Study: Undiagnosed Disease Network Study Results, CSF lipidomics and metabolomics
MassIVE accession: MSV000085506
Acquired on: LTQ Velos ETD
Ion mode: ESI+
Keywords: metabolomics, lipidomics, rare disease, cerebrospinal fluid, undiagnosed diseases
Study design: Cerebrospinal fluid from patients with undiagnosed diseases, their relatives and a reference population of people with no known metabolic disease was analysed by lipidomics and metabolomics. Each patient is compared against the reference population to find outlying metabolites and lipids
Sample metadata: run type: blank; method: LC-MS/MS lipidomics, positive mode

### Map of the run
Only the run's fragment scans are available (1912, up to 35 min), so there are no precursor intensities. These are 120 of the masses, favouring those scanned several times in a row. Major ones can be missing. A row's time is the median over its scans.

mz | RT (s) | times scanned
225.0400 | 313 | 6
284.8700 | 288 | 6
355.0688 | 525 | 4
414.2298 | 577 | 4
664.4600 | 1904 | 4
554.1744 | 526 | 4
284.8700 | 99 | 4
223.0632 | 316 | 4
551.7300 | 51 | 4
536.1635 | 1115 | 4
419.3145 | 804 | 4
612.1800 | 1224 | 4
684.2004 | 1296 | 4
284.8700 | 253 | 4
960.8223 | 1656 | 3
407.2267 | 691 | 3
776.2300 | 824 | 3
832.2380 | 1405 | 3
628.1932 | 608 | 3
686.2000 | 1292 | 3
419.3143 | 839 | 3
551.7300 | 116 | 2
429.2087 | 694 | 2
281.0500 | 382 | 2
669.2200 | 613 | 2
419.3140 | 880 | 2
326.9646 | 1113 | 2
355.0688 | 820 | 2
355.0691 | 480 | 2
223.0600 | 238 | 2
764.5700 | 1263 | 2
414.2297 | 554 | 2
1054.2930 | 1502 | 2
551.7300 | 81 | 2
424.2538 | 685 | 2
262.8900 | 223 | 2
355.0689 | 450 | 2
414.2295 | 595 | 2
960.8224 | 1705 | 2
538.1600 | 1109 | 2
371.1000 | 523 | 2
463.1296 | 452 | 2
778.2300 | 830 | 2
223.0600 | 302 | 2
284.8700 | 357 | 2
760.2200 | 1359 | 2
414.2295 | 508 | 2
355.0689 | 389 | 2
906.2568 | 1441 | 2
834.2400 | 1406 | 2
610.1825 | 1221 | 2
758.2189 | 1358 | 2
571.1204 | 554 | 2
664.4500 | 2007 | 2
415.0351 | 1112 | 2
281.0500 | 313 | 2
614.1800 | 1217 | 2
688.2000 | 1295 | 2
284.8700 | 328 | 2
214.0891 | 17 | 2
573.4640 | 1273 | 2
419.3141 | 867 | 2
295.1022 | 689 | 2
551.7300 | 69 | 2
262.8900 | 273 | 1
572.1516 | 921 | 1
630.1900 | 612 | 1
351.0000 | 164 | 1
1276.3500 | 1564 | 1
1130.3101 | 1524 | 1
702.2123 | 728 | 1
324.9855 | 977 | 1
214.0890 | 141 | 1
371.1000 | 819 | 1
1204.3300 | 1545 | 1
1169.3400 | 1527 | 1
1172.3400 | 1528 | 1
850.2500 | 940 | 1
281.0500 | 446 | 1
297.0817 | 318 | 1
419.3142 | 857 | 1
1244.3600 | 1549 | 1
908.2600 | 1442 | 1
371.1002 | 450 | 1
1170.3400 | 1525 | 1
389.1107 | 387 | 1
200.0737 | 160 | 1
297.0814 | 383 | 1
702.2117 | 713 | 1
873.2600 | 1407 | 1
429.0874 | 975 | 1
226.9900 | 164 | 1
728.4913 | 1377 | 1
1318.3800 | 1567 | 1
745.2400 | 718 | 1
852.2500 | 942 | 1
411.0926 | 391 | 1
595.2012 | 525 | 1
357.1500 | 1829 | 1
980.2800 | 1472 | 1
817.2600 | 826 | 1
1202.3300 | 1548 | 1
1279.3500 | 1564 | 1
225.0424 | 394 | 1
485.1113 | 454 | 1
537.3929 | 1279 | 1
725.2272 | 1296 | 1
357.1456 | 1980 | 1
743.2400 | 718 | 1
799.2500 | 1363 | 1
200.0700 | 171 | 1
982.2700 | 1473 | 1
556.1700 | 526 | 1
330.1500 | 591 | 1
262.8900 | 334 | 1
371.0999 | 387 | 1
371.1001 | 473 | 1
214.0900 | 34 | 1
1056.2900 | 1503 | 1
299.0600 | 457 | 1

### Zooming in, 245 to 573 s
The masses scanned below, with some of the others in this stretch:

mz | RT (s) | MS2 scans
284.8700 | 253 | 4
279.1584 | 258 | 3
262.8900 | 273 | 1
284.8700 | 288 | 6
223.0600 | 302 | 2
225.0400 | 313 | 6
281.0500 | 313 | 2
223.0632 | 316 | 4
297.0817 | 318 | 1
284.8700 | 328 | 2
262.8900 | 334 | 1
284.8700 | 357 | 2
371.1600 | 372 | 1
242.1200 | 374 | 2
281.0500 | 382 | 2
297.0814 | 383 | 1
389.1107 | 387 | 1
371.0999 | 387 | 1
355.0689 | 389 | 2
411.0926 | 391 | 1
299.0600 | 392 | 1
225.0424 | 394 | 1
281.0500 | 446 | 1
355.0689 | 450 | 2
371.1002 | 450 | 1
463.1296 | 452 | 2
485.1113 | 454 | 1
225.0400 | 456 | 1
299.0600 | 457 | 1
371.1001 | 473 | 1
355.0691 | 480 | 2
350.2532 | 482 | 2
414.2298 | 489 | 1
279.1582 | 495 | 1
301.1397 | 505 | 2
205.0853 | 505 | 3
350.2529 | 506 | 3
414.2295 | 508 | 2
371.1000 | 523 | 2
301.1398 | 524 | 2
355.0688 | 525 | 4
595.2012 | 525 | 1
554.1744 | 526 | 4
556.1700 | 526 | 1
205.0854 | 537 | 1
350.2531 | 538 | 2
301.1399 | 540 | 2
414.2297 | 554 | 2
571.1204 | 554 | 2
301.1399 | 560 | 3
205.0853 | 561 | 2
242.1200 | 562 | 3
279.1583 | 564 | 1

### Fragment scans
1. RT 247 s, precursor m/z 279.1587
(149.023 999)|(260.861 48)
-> Ion C16H23O4+, likely [M+H]+ of C16H22O4; structure open. Likely class: Benzene and substituted derivatives.
Structure candidates for C16H22O4 [M+H]+, most likely first: 0.21 Diisobutyl phthalate, CC(C)COC(=O)c1ccccc1C(=O)OCC(C)C | 0.06 Dibutyl phthalate, CCCCOC(=O)c1ccccc1C(=O)OCCCC | 0.06 Octyl hydrogen phthalate, CCCCCCCCOC(=O)c1ccccc1C(=O)O | 0.67 other
Peak assignments: 149.023 C8H5O3+

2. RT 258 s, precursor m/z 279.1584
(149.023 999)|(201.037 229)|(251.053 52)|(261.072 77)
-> Ion C16H23O4+, likely [M+H]+ of C16H22O4; structure open. Likely class: Benzene and substituted derivatives.
Structure candidates for C16H22O4 [M+H]+, most likely first: 0.24 Dibutyl phthalate, CCCCOC(=O)c1ccccc1C(=O)OCCCC | 0.09 Diisobutyl phthalate, CC(C)COC(=O)c1ccccc1C(=O)OCC(C)C | 0.67 other
Peak assignments: 149.023 C8H5O3+

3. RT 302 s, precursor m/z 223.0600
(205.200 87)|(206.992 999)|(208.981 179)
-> Reads as siloxane background ion. A better scan would help confirm this.

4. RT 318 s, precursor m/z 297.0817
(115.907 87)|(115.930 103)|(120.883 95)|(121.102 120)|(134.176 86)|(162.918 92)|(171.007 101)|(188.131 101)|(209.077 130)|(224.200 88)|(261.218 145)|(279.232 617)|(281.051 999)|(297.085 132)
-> Reads as siloxane background ion.

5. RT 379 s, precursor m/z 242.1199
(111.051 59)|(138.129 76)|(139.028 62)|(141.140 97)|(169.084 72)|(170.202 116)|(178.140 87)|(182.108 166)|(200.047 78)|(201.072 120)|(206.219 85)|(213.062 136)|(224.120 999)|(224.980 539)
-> Fragments with one fitting formula: 138.129 C9H16N+.

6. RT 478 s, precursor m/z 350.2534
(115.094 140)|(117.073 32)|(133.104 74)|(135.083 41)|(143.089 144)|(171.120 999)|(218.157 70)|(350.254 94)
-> Formula candidates: C21H36NOS+, score 0.43.

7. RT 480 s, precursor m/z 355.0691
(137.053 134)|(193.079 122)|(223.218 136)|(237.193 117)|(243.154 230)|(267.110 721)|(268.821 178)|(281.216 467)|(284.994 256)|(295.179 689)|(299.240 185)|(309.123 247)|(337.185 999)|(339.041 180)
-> Reads as siloxane background ion. A better scan would help confirm this.

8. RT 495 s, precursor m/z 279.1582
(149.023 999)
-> Ion C16H23O4+, likely [M+H]+ of C16H22O4; structure open. Likely class: Benzene and substituted derivatives.
Structure candidates for C16H22O4 [M+H]+, most likely first: 0.23 Dibutyl phthalate, CCCCOC(=O)c1ccccc1C(=O)OCCCC | 0.05 Diisobutyl phthalate, CC(C)COC(=O)c1ccccc1C(=O)OCC(C)C | 0.05 Octyl hydrogen phthalate, CCCCCCCCOC(=O)c1ccccc1C(=O)O | 0.67 other
Peak assignments: 149.023 C8H5O3+

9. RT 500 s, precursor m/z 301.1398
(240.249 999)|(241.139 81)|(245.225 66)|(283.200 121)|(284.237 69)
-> Best ion formula, uncertain: C16H22NaO4+. This ion alone may not settle the call.

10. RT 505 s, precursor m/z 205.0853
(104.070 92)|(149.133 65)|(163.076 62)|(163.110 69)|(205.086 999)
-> Best ion formula, uncertain: C12H13O3+. A better scan would help confirm this.

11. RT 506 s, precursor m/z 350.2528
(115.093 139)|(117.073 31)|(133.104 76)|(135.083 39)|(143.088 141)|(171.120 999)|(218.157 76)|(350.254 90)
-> Formula candidates: C21H36NOS+, score 0.62. Top candidate: [M+H]+ of C21H35NOS. Assuming C21H36NOS+: peaks explained: 218.157 C11H24NOS+, 171.120 C10H19S+, 143.088 C8H15S+, 133.104 C7H17S+.

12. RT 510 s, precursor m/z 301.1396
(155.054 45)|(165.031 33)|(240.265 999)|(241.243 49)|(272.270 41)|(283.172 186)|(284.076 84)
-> Best ion formula, uncertain: C16H22NaO4+. This ion alone may not settle the call.

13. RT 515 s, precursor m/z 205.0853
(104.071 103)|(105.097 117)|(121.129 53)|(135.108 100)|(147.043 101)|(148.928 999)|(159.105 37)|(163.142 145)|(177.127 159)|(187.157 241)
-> Best ion formula, uncertain: C12H13O3+. A better scan would help confirm this. Much of the strong signal is not assigned to this ion.

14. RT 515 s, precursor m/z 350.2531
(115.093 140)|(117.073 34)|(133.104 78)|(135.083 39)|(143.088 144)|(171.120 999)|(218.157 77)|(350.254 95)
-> Formula candidates: C21H36NOS+, score 0.60. Top candidate: [M+H]+ of C21H35NOS. Assuming C21H36NOS+: peaks explained: 218.157 C11H24NOS+, 171.120 C10H19S+, 143.088 C8H15S+, 133.104 C7H17S+.

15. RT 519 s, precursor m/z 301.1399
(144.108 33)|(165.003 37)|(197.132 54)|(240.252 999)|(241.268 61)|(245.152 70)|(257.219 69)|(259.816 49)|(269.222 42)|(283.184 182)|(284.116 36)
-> Best ion formula, uncertain: C16H22NaO4+. A better scan would help confirm this.

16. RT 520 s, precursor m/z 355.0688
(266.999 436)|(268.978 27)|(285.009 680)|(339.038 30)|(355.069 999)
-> Reads as siloxane background ion.

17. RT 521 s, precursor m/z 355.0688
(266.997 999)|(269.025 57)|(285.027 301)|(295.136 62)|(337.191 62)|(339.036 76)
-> Reads as siloxane background ion. A better scan would help confirm this.

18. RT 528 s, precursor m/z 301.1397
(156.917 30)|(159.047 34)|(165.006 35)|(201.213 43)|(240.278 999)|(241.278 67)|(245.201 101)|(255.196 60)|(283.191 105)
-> Best ion formula, uncertain: C16H22NaO4+. A better scan would help confirm this.

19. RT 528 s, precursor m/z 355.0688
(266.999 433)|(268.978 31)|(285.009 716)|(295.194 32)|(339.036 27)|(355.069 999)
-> Reads as siloxane background ion.

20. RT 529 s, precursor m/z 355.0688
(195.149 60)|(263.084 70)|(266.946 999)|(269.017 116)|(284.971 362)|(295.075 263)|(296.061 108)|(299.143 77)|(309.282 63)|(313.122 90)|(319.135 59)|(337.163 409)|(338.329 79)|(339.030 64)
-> Reads as siloxane background ion. A better scan would help confirm this.

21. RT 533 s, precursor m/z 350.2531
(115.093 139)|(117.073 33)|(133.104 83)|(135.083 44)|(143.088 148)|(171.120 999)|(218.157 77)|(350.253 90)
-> Formula candidates: C21H36NOS+, score 0.60. Top candidate: [M+H]+ of C21H35NOS. Assuming C21H36NOS+: assigned product ions: 218.157 C11H24NOS+, 171.120 C10H19S+, 143.088 C8H15S+, 135.083 C6H15OS+, 133.104 C7H17S+.

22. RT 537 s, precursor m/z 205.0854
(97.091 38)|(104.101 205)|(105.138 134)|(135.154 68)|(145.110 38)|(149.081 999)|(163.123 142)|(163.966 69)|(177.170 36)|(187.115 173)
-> Best ion formula, uncertain: C12H13O3+. A better scan would help confirm this. Much of the strong signal is not assigned to this ion.

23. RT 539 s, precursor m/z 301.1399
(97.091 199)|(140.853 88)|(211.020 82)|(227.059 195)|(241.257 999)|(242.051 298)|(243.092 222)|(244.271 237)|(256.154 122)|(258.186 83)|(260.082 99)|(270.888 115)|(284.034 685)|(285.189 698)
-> Best ion formula, uncertain: C16H22NaO4+. This ion alone may not settle the call.

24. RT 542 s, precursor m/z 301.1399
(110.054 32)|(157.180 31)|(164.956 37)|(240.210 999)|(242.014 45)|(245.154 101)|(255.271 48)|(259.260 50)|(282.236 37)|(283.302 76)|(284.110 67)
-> Ion formula C16H22NaO4+; adduct and structure open. This ion alone may not settle the call.

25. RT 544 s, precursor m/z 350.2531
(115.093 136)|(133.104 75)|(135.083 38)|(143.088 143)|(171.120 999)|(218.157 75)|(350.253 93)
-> Formula candidates: C21H36NOS+, score 0.54. Top candidate: [M+H]+ of C21H35NOS. Assuming C21H36NOS+: fragments: 218.157 C11H24NOS+, 171.120 C10H19S+, 143.088 C8H15S+, 133.104 C7H17S+.

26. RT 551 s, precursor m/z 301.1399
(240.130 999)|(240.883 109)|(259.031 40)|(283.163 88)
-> Ion formula C16H22NaO4+; adduct and structure open. This ion alone may not settle the call.

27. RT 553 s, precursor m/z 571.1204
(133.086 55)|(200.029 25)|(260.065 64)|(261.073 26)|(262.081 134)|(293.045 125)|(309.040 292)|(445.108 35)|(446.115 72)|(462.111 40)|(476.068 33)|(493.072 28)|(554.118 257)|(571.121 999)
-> Best ion formula, uncertain: C36H27OS3+.
Structure candidates for C36H26OS3 [M+H]+, most likely first: 0.15 O=S(c1ccc(-c2ccc(Sc3ccccc3)cc2)cc1)c1ccc(-c2ccc(Sc3ccccc3)cc2)cc1 (in silico) | 0.85 other
Peak assignments: 571.121 precursor | 261.073 C18H13S+

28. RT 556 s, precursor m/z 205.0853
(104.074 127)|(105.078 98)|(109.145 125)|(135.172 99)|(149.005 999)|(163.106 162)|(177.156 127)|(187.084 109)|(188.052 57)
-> Best ion formula, uncertain: C12H13O3+. A better scan would help confirm this. Much of the strong signal is not assigned to this ion.

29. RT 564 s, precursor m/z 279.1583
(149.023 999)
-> Ion C16H23O4+, likely [M+H]+ of C16H22O4; structure open. Likely class: Benzene and substituted derivatives.
Peak assignments: 149.023 C8H5O3+

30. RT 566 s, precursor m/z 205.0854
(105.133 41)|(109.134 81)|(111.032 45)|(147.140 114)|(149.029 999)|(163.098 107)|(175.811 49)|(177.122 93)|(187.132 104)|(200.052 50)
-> Ion formula C12H13O3+; adduct and structure open. A better scan would help confirm this. Much of the strong signal is not assigned to this ion.

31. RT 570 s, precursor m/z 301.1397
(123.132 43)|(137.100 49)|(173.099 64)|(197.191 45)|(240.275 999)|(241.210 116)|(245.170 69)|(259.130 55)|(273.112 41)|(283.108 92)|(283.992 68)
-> Ion formula C16H22NaO4+; adduct and structure open. This ion alone may not settle the call.

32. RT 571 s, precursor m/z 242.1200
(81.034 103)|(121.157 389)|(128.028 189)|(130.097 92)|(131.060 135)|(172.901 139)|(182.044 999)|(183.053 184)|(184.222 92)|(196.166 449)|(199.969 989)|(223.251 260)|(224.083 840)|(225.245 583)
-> Fragments with one fitting formula: 81.034 C5H5O+.

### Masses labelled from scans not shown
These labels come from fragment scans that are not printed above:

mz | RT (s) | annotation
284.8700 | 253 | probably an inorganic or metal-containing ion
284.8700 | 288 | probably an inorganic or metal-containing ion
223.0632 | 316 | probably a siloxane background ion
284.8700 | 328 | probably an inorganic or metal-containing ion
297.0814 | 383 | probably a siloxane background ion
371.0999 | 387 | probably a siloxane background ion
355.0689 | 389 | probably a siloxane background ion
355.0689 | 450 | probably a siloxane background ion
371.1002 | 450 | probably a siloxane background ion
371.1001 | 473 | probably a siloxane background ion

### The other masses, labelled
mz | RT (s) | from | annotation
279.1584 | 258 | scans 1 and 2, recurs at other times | probably C16H22O4 [M+H]+ (perhaps background, or a peak's tail)
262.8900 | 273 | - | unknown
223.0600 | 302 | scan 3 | probably a siloxane background ion
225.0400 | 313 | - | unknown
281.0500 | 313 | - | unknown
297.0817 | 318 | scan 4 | probably a siloxane background ion
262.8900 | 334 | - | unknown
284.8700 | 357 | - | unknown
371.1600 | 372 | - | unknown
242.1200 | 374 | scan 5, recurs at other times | unknown (perhaps background, or a peak's tail)
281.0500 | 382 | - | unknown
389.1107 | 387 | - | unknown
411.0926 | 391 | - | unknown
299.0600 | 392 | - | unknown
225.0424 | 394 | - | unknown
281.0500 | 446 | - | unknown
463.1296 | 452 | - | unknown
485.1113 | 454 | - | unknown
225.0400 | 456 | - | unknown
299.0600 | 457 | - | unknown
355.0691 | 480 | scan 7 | probably a siloxane background ion
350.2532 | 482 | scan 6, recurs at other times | unknown (perhaps background, or a peak's tail)
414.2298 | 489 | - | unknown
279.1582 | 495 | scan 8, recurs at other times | probably C16H22O4 [M+H]+ (perhaps background, or a peak's tail)
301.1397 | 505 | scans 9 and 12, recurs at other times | tentatively C16H22NaO4+ (perhaps background, or a peak's tail)
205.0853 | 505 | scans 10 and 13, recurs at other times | tentatively C12H13O3+ (perhaps background, or a peak's tail)
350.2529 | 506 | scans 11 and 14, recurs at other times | unknown (perhaps background, or a peak's tail)
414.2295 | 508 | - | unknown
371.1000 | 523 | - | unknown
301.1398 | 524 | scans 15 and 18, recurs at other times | tentatively C16H22NaO4+ (perhaps background, or a peak's tail)
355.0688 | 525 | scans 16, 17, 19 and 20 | probably a siloxane background ion
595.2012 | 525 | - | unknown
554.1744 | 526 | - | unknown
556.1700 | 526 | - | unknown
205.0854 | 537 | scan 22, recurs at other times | tentatively C12H13O3+ (the spectrum may be mixed) (perhaps background, or a peak's tail)
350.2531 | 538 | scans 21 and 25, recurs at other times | unknown (perhaps background, or a peak's tail)
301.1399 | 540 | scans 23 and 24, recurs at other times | tentatively C16H22NaO4+ (perhaps background, or a peak's tail)
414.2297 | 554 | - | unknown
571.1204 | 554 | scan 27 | tentatively C36H27OS3+
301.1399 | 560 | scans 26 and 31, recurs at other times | probably C16H22NaO4+ (perhaps background, or a peak's tail)
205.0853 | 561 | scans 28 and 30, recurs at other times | tentatively C12H13O3+ (the spectrum may be mixed) (perhaps background, or a peak's tail)
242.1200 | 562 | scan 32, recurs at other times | unknown (perhaps background, or a peak's tail)
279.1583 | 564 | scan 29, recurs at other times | probably C16H22O4 [M+H]+ (perhaps background, or a peak's tail)